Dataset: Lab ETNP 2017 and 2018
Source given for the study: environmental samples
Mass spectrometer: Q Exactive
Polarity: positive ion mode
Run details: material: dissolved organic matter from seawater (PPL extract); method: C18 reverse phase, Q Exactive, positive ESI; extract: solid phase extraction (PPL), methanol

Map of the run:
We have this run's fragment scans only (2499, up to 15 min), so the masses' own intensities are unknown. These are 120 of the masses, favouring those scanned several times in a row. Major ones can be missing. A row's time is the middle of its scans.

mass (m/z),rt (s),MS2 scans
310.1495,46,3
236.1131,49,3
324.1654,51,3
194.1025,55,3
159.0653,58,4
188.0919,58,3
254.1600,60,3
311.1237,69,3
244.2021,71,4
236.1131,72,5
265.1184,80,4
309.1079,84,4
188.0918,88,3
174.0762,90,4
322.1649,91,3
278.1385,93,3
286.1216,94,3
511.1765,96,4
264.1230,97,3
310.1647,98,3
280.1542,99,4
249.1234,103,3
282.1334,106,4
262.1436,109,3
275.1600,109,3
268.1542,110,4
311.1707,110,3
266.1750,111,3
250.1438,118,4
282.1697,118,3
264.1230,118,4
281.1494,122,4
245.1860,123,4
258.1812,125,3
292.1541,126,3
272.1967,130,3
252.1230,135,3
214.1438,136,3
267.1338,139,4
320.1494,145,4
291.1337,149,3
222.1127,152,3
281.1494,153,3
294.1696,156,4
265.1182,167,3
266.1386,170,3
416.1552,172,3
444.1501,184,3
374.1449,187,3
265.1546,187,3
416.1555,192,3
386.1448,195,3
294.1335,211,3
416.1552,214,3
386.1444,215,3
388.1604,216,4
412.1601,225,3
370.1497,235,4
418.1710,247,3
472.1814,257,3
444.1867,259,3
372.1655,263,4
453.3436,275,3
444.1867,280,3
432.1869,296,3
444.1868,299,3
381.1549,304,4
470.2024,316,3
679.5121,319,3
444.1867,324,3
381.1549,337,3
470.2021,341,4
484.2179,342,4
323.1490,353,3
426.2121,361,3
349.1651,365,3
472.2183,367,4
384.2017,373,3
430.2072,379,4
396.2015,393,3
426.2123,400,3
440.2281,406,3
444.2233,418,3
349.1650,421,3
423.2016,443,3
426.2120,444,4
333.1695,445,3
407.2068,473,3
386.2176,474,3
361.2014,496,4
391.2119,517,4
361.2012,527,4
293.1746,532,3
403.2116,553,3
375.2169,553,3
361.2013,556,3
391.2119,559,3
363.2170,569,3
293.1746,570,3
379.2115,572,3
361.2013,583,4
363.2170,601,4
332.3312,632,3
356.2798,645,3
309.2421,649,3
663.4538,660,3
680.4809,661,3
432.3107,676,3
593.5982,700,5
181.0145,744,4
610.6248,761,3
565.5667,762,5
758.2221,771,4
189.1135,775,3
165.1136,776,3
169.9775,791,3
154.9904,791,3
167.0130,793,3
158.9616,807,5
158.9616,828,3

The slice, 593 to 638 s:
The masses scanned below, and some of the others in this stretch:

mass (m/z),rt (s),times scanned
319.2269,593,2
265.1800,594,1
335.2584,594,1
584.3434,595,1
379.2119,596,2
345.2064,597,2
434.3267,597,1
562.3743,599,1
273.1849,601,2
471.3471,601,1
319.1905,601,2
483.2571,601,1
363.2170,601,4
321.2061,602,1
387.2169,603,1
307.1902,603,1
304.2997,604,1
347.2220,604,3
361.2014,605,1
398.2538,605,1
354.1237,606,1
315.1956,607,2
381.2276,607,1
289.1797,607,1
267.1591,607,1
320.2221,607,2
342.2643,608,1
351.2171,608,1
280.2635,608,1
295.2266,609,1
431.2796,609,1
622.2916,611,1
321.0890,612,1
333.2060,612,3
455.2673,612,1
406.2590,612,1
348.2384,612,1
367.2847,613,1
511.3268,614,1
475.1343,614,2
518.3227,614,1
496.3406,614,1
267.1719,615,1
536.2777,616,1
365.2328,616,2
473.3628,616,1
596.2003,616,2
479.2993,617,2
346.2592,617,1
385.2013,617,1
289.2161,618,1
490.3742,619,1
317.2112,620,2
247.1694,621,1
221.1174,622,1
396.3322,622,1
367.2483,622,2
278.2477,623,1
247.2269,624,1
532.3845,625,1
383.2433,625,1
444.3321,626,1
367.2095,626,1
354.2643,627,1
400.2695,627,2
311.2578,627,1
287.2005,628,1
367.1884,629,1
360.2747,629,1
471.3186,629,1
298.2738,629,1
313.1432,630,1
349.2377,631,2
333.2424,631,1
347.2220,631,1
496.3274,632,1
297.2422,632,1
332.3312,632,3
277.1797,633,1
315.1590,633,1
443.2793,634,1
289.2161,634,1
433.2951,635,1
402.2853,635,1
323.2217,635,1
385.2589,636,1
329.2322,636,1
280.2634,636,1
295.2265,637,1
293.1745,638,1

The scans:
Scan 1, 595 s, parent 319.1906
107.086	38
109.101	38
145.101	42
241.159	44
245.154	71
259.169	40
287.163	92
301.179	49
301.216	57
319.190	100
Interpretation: The ion is C19H27O4+.
Peak formulas, by exact mass: 107.086 = C8H11+; 109.101 = C8H13+; 241.159 = C17H21O+; 245.154 = C16H21O2+; 259.169 = C17H23O2+; 301.179 = C19H25O3+; 319.190 = C19H27O4+ precursor

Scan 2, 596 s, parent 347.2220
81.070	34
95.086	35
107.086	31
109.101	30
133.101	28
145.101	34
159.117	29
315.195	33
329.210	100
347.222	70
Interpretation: The ion is C21H31O4+.
Peak formulas, by exact mass: 81.070 = C6H9+; 95.086 = C7H11+; 107.086 = C8H11+; 109.101 = C8H13+; 159.117 = C12H15+; 315.195 = C20H27O3+; 329.210 = C21H29O3+; 347.222 = C21H31O4+ precursor

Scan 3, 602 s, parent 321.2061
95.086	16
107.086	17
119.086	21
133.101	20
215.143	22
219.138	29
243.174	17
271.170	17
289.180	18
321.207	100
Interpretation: The ion is C19H29O4+.
Peak formulas, by exact mass: 95.086 = C7H11+; 107.086 = C8H11+; 119.086 = C9H11+; 215.143 = C15H19O+; 219.138 = C14H19O2+; 243.174 = C17H23O+; 271.170 = C18H23O2+; 289.180 = C18H25O3+; 321.207 = C19H29O4+ precursor

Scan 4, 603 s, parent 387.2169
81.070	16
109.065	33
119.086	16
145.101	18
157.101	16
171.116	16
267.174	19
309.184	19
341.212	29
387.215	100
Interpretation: The ion is C23H31O5+.
Peak formulas, by exact mass: 81.070 = C6H9+; 109.065 = C7H9O+; 119.086 = C9H11+; 157.101 = C12H13+; 171.116 = C13H15+; 267.174 = C19H23O+; 309.184 = C21H25O2+; 341.212 = C22H29O3+; 387.215 = C23H31O5+ precursor

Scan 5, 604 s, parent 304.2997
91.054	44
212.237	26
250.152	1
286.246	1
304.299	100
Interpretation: [M]+ of C21H38N: Benzododecinium, CCCCCCCCCCCC[N+](C)(C)Cc1ccccc1, or an isomer much like it. Class: Benzene and substituted derivatives.
Peak formulas, by exact mass: 91.054 = C7H7+; 212.237 = C14H30N+; 304.299 = C21H38N+ precursor

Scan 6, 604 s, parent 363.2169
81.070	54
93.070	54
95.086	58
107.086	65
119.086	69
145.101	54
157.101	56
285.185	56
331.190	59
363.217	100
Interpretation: C21H31O5+; most likely C21H30O5 as [M+H]+. No structure assigned.
Peak formulas, by exact mass: 81.070 = C6H9+; 93.070 = C7H9+; 95.086 = C7H11+; 107.086 = C8H11+; 119.086 = C9H11+; 157.101 = C12H13+; 285.185 = C19H25O2+; 331.190 = C20H27O4+; 363.217 = C21H31O5+ precursor

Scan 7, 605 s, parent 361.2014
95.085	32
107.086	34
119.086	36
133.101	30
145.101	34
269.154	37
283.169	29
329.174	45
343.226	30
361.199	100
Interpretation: The ion is C21H29O5+.
Peak formulas, by exact mass: 95.085 = C7H11+; 107.086 = C8H11+; 119.086 = C9H11+; 269.154 = C18H21O2+; 283.169 = C19H23O2+; 329.174 = C20H25O4+; 361.199 = C21H29O5+ precursor

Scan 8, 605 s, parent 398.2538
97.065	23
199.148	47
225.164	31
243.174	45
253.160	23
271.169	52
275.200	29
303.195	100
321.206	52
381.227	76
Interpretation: C21H36NO6+; most likely C21H32O6 as [M+NH4]+. No structure assigned.
Peak formulas, by exact mass: 97.065 = C6H9O+; 199.148 = C15H19+; 253.160 = C18H21O+; 271.169 = C18H23O2+; 275.200 = C18H27O2+; 303.195 = C19H27O3+; 321.206 = C19H29O4+; 381.227 = C21H33O6+

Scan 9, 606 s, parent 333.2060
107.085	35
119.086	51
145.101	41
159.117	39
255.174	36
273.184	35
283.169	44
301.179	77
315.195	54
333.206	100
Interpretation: The ion is C20H29O4+.
Peak formulas, by exact mass: 107.085 = C8H11+; 119.086 = C9H11+; 159.117 = C12H15+; 255.174 = C18H23O+; 273.184 = C18H25O2+; 283.169 = C19H23O2+; 301.179 = C19H25O3+; 315.195 = C20H27O3+; 333.206 = C20H29O4+ precursor

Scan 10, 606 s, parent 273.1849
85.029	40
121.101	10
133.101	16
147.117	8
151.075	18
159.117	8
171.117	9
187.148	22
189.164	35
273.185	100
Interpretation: The ion is C18H25O2+.
Peak formulas, by exact mass: 85.029 = C4H5O2+; 121.101 = C9H13+; 147.117 = C11H15+; 151.075 = C9H11O2+; 159.117 = C12H15+; 171.117 = C13H15+; 187.148 = C14H19+; 189.164 = C14H21+; 273.185 = C18H25O2+ precursor

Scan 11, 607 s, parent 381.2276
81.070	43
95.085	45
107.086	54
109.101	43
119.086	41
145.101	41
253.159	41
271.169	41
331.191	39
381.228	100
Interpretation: Comes out with scan 8, and together they fit one molecule, C21H32O6, as [M+NH4]+ there and [M+H]+ here. The ion is then C21H33O6+.
Peak formulas, by exact mass: 81.070 = C6H9+; 95.085 = C7H11+; 107.086 = C8H11+; 109.101 = C8H13+; 119.086 = C9H11+; 253.159 = C18H21O+; 271.169 = C18H23O2+; 331.191 = C20H27O4+; 381.228 = C21H33O6+ precursor

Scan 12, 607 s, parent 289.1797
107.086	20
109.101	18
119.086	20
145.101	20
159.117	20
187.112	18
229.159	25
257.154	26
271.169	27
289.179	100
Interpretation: The ion is C18H25O3+.
Peak formulas, by exact mass: 107.086 = C8H11+; 109.101 = C8H13+; 119.086 = C9H11+; 159.117 = C12H15+; 187.112 = C13H15O+; 229.159 = C16H21O+; 257.154 = C17H21O2+; 271.169 = C18H23O2+; 289.179 = C18H25O3+ precursor

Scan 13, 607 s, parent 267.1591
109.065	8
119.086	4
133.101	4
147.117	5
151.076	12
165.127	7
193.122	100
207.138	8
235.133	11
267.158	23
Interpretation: The ion is C15H23O4+.
Peak formulas, by exact mass: 109.065 = C7H9O+; 119.086 = C9H11+; 147.117 = C11H15+; 151.076 = C9H11O2+; 165.127 = C11H17O+; 193.122 = C12H17O2+; 207.138 = C13H19O2+; 235.133 = C14H19O3+; 267.158 = C15H23O4+ precursor

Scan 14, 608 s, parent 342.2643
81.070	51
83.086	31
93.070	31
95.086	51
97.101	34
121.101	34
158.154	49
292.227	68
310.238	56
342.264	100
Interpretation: The ion is C19H36NO4+.
Peak formulas, by exact mass: 81.070 = C6H9+; 83.086 = C6H11+; 93.070 = C7H9+; 95.086 = C7H11+; 97.101 = C7H13+; 121.101 = C9H13+; 158.154 = C9H20NO+; 292.227 = C18H30NO2+; 310.238 = C18H32NO3+; 342.264 = C19H36NO4+ precursor

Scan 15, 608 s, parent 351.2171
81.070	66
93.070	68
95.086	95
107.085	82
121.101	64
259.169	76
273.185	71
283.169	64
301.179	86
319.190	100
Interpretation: The ion is C20H31O5+.
Peak formulas, by exact mass: 81.070 = C6H9+; 93.070 = C7H9+; 95.086 = C7H11+; 107.085 = C8H11+; 121.101 = C9H13+; 259.169 = C17H23O2+; 273.185 = C18H25O2+; 283.169 = C19H23O2+; 301.179 = C19H25O3+; 319.190 = C19H27O4+

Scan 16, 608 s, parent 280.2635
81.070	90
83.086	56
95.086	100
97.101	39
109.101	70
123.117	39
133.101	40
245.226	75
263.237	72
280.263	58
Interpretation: The ion is C18H34NO+. Class: Fatty Acyls.
Peak formulas, by exact mass: 81.070 = C6H9+; 83.086 = C6H11+; 95.086 = C7H11+; 97.101 = C7H13+; 109.101 = C8H13+; 123.117 = C9H15+; 245.226 = C18H29+; 263.237 = C18H31O+; 280.263 = C18H34NO+ precursor

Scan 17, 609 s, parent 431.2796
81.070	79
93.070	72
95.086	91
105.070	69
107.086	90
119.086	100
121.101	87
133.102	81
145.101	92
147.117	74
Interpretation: The ion is C26H39O5+.
Peak formulas, by exact mass: 81.070 = C6H9+; 93.070 = C7H9+; 95.086 = C7H11+; 105.070 = C8H9+; 107.086 = C8H11+; 119.086 = C9H11+; 121.101 = C9H13+; 147.117 = C11H15+

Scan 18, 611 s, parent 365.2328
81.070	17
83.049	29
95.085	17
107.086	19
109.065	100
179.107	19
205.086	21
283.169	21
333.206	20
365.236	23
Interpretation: The ion is C21H33O5+.
Peak formulas, by exact mass: 81.070 = C6H9+; 83.049 = C5H7O+; 95.085 = C7H11+; 107.086 = C8H11+; 109.065 = C7H9O+; 179.107 = C11H15O2+; 205.086 = C12H13O3+; 283.169 = C19H23O2+; 333.206 = C20H29O4+; 365.236 = C21H33O5+ precursor

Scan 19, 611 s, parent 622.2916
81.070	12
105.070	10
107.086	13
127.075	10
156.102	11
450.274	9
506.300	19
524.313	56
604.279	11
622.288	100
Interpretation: Formula C28H49NO10P2 ([M+H]+), rings plus double bonds: 6. No structure assigned.
Peak formulas, by exact mass: 81.070 = C6H9+; 105.070 = C8H9+; 107.086 = C8H11+; 127.075 = C7H11O2+; 156.102 = C8H14NO2+; 524.313 = C28H47NO6P+; 604.279 = C28H48NO9P2+; 622.288 = C28H50NO10P2+ precursor

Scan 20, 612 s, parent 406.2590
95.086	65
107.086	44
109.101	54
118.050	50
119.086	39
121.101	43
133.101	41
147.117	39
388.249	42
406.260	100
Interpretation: The ion is C23H36NO5+.
Peak formulas, by exact mass: 95.086 = C7H11+; 107.086 = C8H11+; 109.101 = C8H13+; 118.050 = C4H8NO3+; 119.086 = C9H11+; 121.101 = C9H13+; 147.117 = C11H15+; 388.249 = C23H34NO4+; 406.260 = C23H36NO5+ precursor

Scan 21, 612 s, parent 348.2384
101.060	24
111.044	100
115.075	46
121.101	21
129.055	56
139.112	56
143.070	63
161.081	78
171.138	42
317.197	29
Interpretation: C17H34NO6+; most likely C17H30O6 as [M+NH4]+. No structure assigned. Class: Fatty Acyls.
Peak formulas, by exact mass: 101.060 = C5H9O2+; 111.044 = C6H7O2+; 115.075 = C6H11O2+; 121.101 = C9H13+; 129.055 = C6H9O3+; 139.112 = C9H15O+; 143.070 = C7H11O3+; 161.081 = C7H13O4+; 171.138 = C10H19O2+; 317.197 = C16H29O6+

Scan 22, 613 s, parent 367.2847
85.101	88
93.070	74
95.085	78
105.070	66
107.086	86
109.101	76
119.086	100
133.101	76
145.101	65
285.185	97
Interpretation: C22H39O4+; most likely C22H38O4 as [M+H]+. No structure assigned.
Peak formulas, by exact mass: 85.101 = C6H13+; 93.070 = C7H9+; 95.085 = C7H11+; 105.070 = C8H9+; 107.086 = C8H11+; 109.101 = C8H13+; 119.086 = C9H11+

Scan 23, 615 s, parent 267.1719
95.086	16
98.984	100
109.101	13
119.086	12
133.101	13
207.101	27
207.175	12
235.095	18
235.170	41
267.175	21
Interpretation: C12H28O4P+; most likely C12H27O4P as [M+H]+. No structure assigned.
Peak formulas, by exact mass: 95.086 = C7H11+; 98.984 = H4O4P+; 109.101 = C8H13+; 119.086 = C9H11+; 267.175 = C12H28O4P+ precursor

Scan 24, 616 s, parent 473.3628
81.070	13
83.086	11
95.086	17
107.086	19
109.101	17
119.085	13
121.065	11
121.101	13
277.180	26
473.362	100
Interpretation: The ion is C30H49O4+.
Peak formulas, by exact mass: 81.070 = C6H9+; 83.086 = C6H11+; 95.086 = C7H11+; 107.086 = C8H11+; 109.101 = C8H13+; 119.085 = C9H11+; 121.065 = C8H9O+; 121.101 = C9H13+; 277.180 = C17H25O3+; 473.362 = C30H49O4+ precursor

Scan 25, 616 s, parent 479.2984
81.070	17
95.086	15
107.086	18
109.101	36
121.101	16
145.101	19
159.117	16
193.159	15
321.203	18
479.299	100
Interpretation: The ion is C27H43O7+.
Peak formulas, by exact mass: 81.070 = C6H9+; 95.086 = C7H11+; 107.086 = C8H11+; 109.101 = C8H13+; 121.101 = C9H13+; 159.117 = C12H15+; 193.159 = C13H21O+; 479.299 = C27H43O7+ precursor

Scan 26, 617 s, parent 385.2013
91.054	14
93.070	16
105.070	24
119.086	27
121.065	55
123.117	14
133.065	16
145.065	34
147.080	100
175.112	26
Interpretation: The ion is C23H29O5+.
Peak formulas, by exact mass: 91.054 = C7H7+; 93.070 = C7H9+; 105.070 = C8H9+; 119.086 = C9H11+; 121.065 = C8H9O+; 123.117 = C9H15+; 133.065 = C9H9O+; 145.065 = C10H9O+; 147.080 = C10H11O+; 175.112 = C12H15O+

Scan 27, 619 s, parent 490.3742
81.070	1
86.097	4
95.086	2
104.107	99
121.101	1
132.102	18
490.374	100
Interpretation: The ion is C26H52NO7+.
Peak formulas, by exact mass: 104.107 = C5H14NO+; 132.102 = C6H14NO2+; 490.374 = C26H52NO7+ precursor

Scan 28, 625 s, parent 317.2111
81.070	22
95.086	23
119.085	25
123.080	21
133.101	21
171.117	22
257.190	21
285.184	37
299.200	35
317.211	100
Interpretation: The ion is C20H29O3+.
Peak formulas, by exact mass: 81.070 = C6H9+; 95.086 = C7H11+; 119.085 = C9H11+; 123.080 = C8H11O+; 171.117 = C13H15+; 257.190 = C18H25O+; 285.184 = C19H25O2+; 299.200 = C20H27O2+; 317.211 = C20H29O3+ precursor

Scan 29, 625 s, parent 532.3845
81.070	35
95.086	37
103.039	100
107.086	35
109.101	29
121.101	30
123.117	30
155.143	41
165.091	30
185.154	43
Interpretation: The ion is C28H54NO8+.
Peak formulas, by exact mass: 81.070 = C6H9+; 95.086 = C7H11+; 103.039 = C4H7O3+; 107.086 = C8H11+; 109.101 = C8H13+; 121.101 = C9H13+; 123.117 = C9H15+; 155.143 = C10H19O+; 165.091 = C10H13O2+; 185.154 = C11H21O2+

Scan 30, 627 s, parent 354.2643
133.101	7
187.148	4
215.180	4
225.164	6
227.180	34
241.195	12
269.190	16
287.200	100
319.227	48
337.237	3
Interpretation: C20H36NO4+; most likely C20H32O4 as [M+NH4]+. No structure assigned.
Peak formulas, by exact mass: 187.148 = C14H19+; 225.164 = C17H21+; 227.180 = C17H23+; 241.195 = C18H25+; 269.190 = C19H25O+; 287.200 = C19H27O2+; 319.227 = C20H31O3+

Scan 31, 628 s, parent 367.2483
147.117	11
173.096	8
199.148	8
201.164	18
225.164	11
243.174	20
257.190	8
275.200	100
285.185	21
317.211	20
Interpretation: The ion is C21H35O5+.
Peak formulas, by exact mass: 147.117 = C11H15+; 173.096 = C12H13O+; 199.148 = C15H19+; 201.164 = C15H21+; 257.190 = C18H25O+; 275.200 = C18H27O2+; 285.185 = C19H25O2+; 317.211 = C20H29O3+

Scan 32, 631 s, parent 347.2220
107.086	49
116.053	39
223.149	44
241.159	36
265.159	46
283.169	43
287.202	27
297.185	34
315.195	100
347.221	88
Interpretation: The ion is C21H31O4+.
Peak formulas, by exact mass: 107.086 = C8H11+; 241.159 = C17H21O+; 265.159 = C19H21O+; 283.169 = C19H23O2+; 287.202 = C19H27O2+; 297.185 = C20H25O2+; 315.195 = C20H27O3+; 347.221 = C21H31O4+ precursor

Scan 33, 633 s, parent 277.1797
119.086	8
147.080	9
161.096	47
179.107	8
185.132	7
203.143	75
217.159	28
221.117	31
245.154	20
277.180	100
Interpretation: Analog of Terrecyclic Acid (C=C1C(=O)CC2C3CCC(C(=O)O)C12CC3(C)C); mass difference +28.0313, +C2H4. So [M+H]+ of C17H24O3. The link is tentative.
Peak formulas, by exact mass: 119.086 = C9H11+; 147.080 = C10H11O+; 161.096 = C11H13O+; 179.107 = C11H15O2+; 185.132 = C14H17+; 203.143 = C14H19O+; 217.159 = C15H21O+; 221.117 = C13H17O3+; 277.180 = C17H25O3+ precursor

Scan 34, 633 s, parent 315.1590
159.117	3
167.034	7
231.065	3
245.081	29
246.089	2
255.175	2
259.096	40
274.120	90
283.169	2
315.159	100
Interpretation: The ion is C19H23O4+.
Peak formulas, by exact mass: 167.034 = C8H7O4+; 245.081 = C14H13O4+; 259.096 = C15H15O4+; 274.120 = C16H18O4+•; 315.159 = C19H23O4+ precursor

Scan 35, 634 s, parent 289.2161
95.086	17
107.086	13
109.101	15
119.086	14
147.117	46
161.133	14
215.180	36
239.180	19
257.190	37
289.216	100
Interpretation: The ion is C19H29O2+.
Peak formulas, by exact mass: 95.086 = C7H11+; 107.086 = C8H11+; 109.101 = C8H13+; 119.086 = C9H11+; 147.117 = C11H15+; 161.133 = C12H17+; 215.180 = C16H23+; 239.180 = C18H23+; 257.190 = C18H25O+; 289.216 = C19H29O2+ precursor

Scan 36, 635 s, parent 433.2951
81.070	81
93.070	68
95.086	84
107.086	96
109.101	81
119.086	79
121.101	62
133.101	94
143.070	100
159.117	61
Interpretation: The ion is C26H41O5+.
Peak formulas, by exact mass: 81.070 = C6H9+; 93.070 = C7H9+; 95.086 = C7H11+; 107.086 = C8H11+; 109.101 = C8H13+; 119.086 = C9H11+; 121.101 = C9H13+; 143.070 = C7H11O3+; 159.117 = C12H15+

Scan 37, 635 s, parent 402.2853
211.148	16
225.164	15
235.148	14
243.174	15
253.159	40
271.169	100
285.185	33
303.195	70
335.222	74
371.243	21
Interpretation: C21H40NO6+; most likely C21H36O6 as [M+NH4]+. No structure assigned.
Peak formulas, by exact mass: 211.148 = C16H19+; 271.169 = C18H23O2+; 285.185 = C19H25O2+; 303.195 = C19H27O3+; 335.222 = C20H31O4+; 371.243 = C20H35O6+

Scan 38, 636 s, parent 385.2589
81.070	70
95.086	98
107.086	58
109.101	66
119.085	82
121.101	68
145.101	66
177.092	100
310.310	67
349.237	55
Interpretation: The ion is C21H37O6+. This ion alone may not settle the call.
Peak formulas, by exact mass: 81.070 = C6H9+; 95.086 = C7H11+; 107.086 = C8H11+; 109.101 = C8H13+; 119.085 = C9H11+; 121.101 = C9H13+; 177.092 = C11H13O2+; 349.237 = C21H33O4+

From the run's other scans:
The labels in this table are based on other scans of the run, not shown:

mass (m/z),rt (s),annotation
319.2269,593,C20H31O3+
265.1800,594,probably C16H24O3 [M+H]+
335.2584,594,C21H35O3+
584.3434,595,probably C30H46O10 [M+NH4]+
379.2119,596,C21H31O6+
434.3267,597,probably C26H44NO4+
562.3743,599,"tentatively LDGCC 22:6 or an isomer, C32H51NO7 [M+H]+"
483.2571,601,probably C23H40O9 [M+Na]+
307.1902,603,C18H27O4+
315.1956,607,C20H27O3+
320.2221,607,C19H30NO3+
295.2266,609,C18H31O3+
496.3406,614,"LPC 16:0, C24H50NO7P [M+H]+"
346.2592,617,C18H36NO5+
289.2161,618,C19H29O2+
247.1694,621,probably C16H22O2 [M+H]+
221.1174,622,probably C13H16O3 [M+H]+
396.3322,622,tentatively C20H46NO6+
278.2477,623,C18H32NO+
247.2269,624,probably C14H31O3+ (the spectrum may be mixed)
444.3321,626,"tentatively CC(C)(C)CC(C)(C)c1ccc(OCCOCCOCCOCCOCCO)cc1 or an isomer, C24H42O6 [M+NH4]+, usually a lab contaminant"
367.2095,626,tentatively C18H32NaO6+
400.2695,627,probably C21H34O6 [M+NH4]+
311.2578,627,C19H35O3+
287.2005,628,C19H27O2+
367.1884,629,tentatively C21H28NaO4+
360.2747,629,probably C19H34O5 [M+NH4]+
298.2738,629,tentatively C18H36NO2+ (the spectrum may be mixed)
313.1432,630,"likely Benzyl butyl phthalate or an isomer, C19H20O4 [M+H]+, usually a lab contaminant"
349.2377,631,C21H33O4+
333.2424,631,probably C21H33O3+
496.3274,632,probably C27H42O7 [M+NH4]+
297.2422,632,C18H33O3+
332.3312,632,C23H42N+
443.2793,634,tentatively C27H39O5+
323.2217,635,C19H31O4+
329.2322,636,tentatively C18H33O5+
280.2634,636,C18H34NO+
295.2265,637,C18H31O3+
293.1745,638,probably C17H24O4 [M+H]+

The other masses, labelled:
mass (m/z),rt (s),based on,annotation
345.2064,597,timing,probably [M+H-H2O]+ of the molecule that gives 363.2170 (C21H30O5)
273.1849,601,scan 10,C18H25O2+
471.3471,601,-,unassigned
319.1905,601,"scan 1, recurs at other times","C19H27O4+ (perhaps background, or a peak's tail)"
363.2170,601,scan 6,probably C21H30O5 [M+H]+
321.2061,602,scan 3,C19H29O4+
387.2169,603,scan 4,C23H31O5+
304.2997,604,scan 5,"Benzododecinium or an isomer, C21H38N [M]+, usually a lab contaminant"
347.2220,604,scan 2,C21H31O4+
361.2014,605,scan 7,C21H29O5+
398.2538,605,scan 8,probably C21H32O6 [M+NH4]+
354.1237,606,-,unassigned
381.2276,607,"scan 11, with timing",probably [M+H]+ of the molecule that gives 398.2538 (C21H32O6)
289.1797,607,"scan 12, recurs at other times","C18H25O3+ (perhaps background, or a peak's tail)"
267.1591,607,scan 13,C15H23O4+
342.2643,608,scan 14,C19H36NO4+
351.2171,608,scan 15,C20H31O5+
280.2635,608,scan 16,C18H34NO+
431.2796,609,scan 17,C26H39O5+
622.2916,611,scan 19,probably C28H49NO10P2 [M+H]+
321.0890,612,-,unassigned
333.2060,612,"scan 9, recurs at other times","C20H29O4+ (perhaps background, or a peak's tail)"
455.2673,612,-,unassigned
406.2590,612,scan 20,C23H36NO5+
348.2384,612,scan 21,probably C17H30O6 [M+NH4]+
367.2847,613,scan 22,probably C22H38O4 [M+H]+
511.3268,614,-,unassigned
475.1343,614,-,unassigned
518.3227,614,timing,probably [M+Na]+ of the molecule that gives 496.3406 (LPC 16:0)
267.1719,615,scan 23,probably C12H27O4P [M+H]+
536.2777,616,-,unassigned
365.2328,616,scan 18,C21H33O5+
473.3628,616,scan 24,C30H49O4+
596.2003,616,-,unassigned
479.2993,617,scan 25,C27H43O7+
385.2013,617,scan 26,C23H29O5+
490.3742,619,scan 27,C26H52NO7+
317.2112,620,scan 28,C20H29O3+
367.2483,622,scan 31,C21H35O5+
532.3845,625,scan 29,C28H54NO8+
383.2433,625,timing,probably [M+H]+ of the molecule that gives 400.2695 (C21H34O6)
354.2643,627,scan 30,probably C20H32O4 [M+NH4]+
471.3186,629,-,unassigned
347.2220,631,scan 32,C21H31O4+
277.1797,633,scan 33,probably C17H24O3 [M+H]+
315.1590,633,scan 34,C19H23O4+
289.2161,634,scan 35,C19H29O2+
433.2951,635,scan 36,C26H41O5+
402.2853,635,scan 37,probably C21H36O6 [M+NH4]+
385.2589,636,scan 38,probably C21H37O6+

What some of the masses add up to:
- At 601 s, 2 masses probably come from one molecule, C21H30O5: 363.2170 [M+H]+ and 345.2064 [M+H-H2O]+.
- At 605 s, 2 masses probably come from one molecule, C21H32O6: 398.2538 [M+NH4]+ and 381.2276 [M+H]+.
- At 614 s, 2 masses probably come from one molecule, LPC 16:0 (C24H50NO7P): 496.3406 [M+H]+ and 518.3227 [M+Na]+.
- At 627 s, 2 masses probably come from one molecule, C21H34O6: 400.2695 [M+NH4]+ and 383.2433 [M+H]+.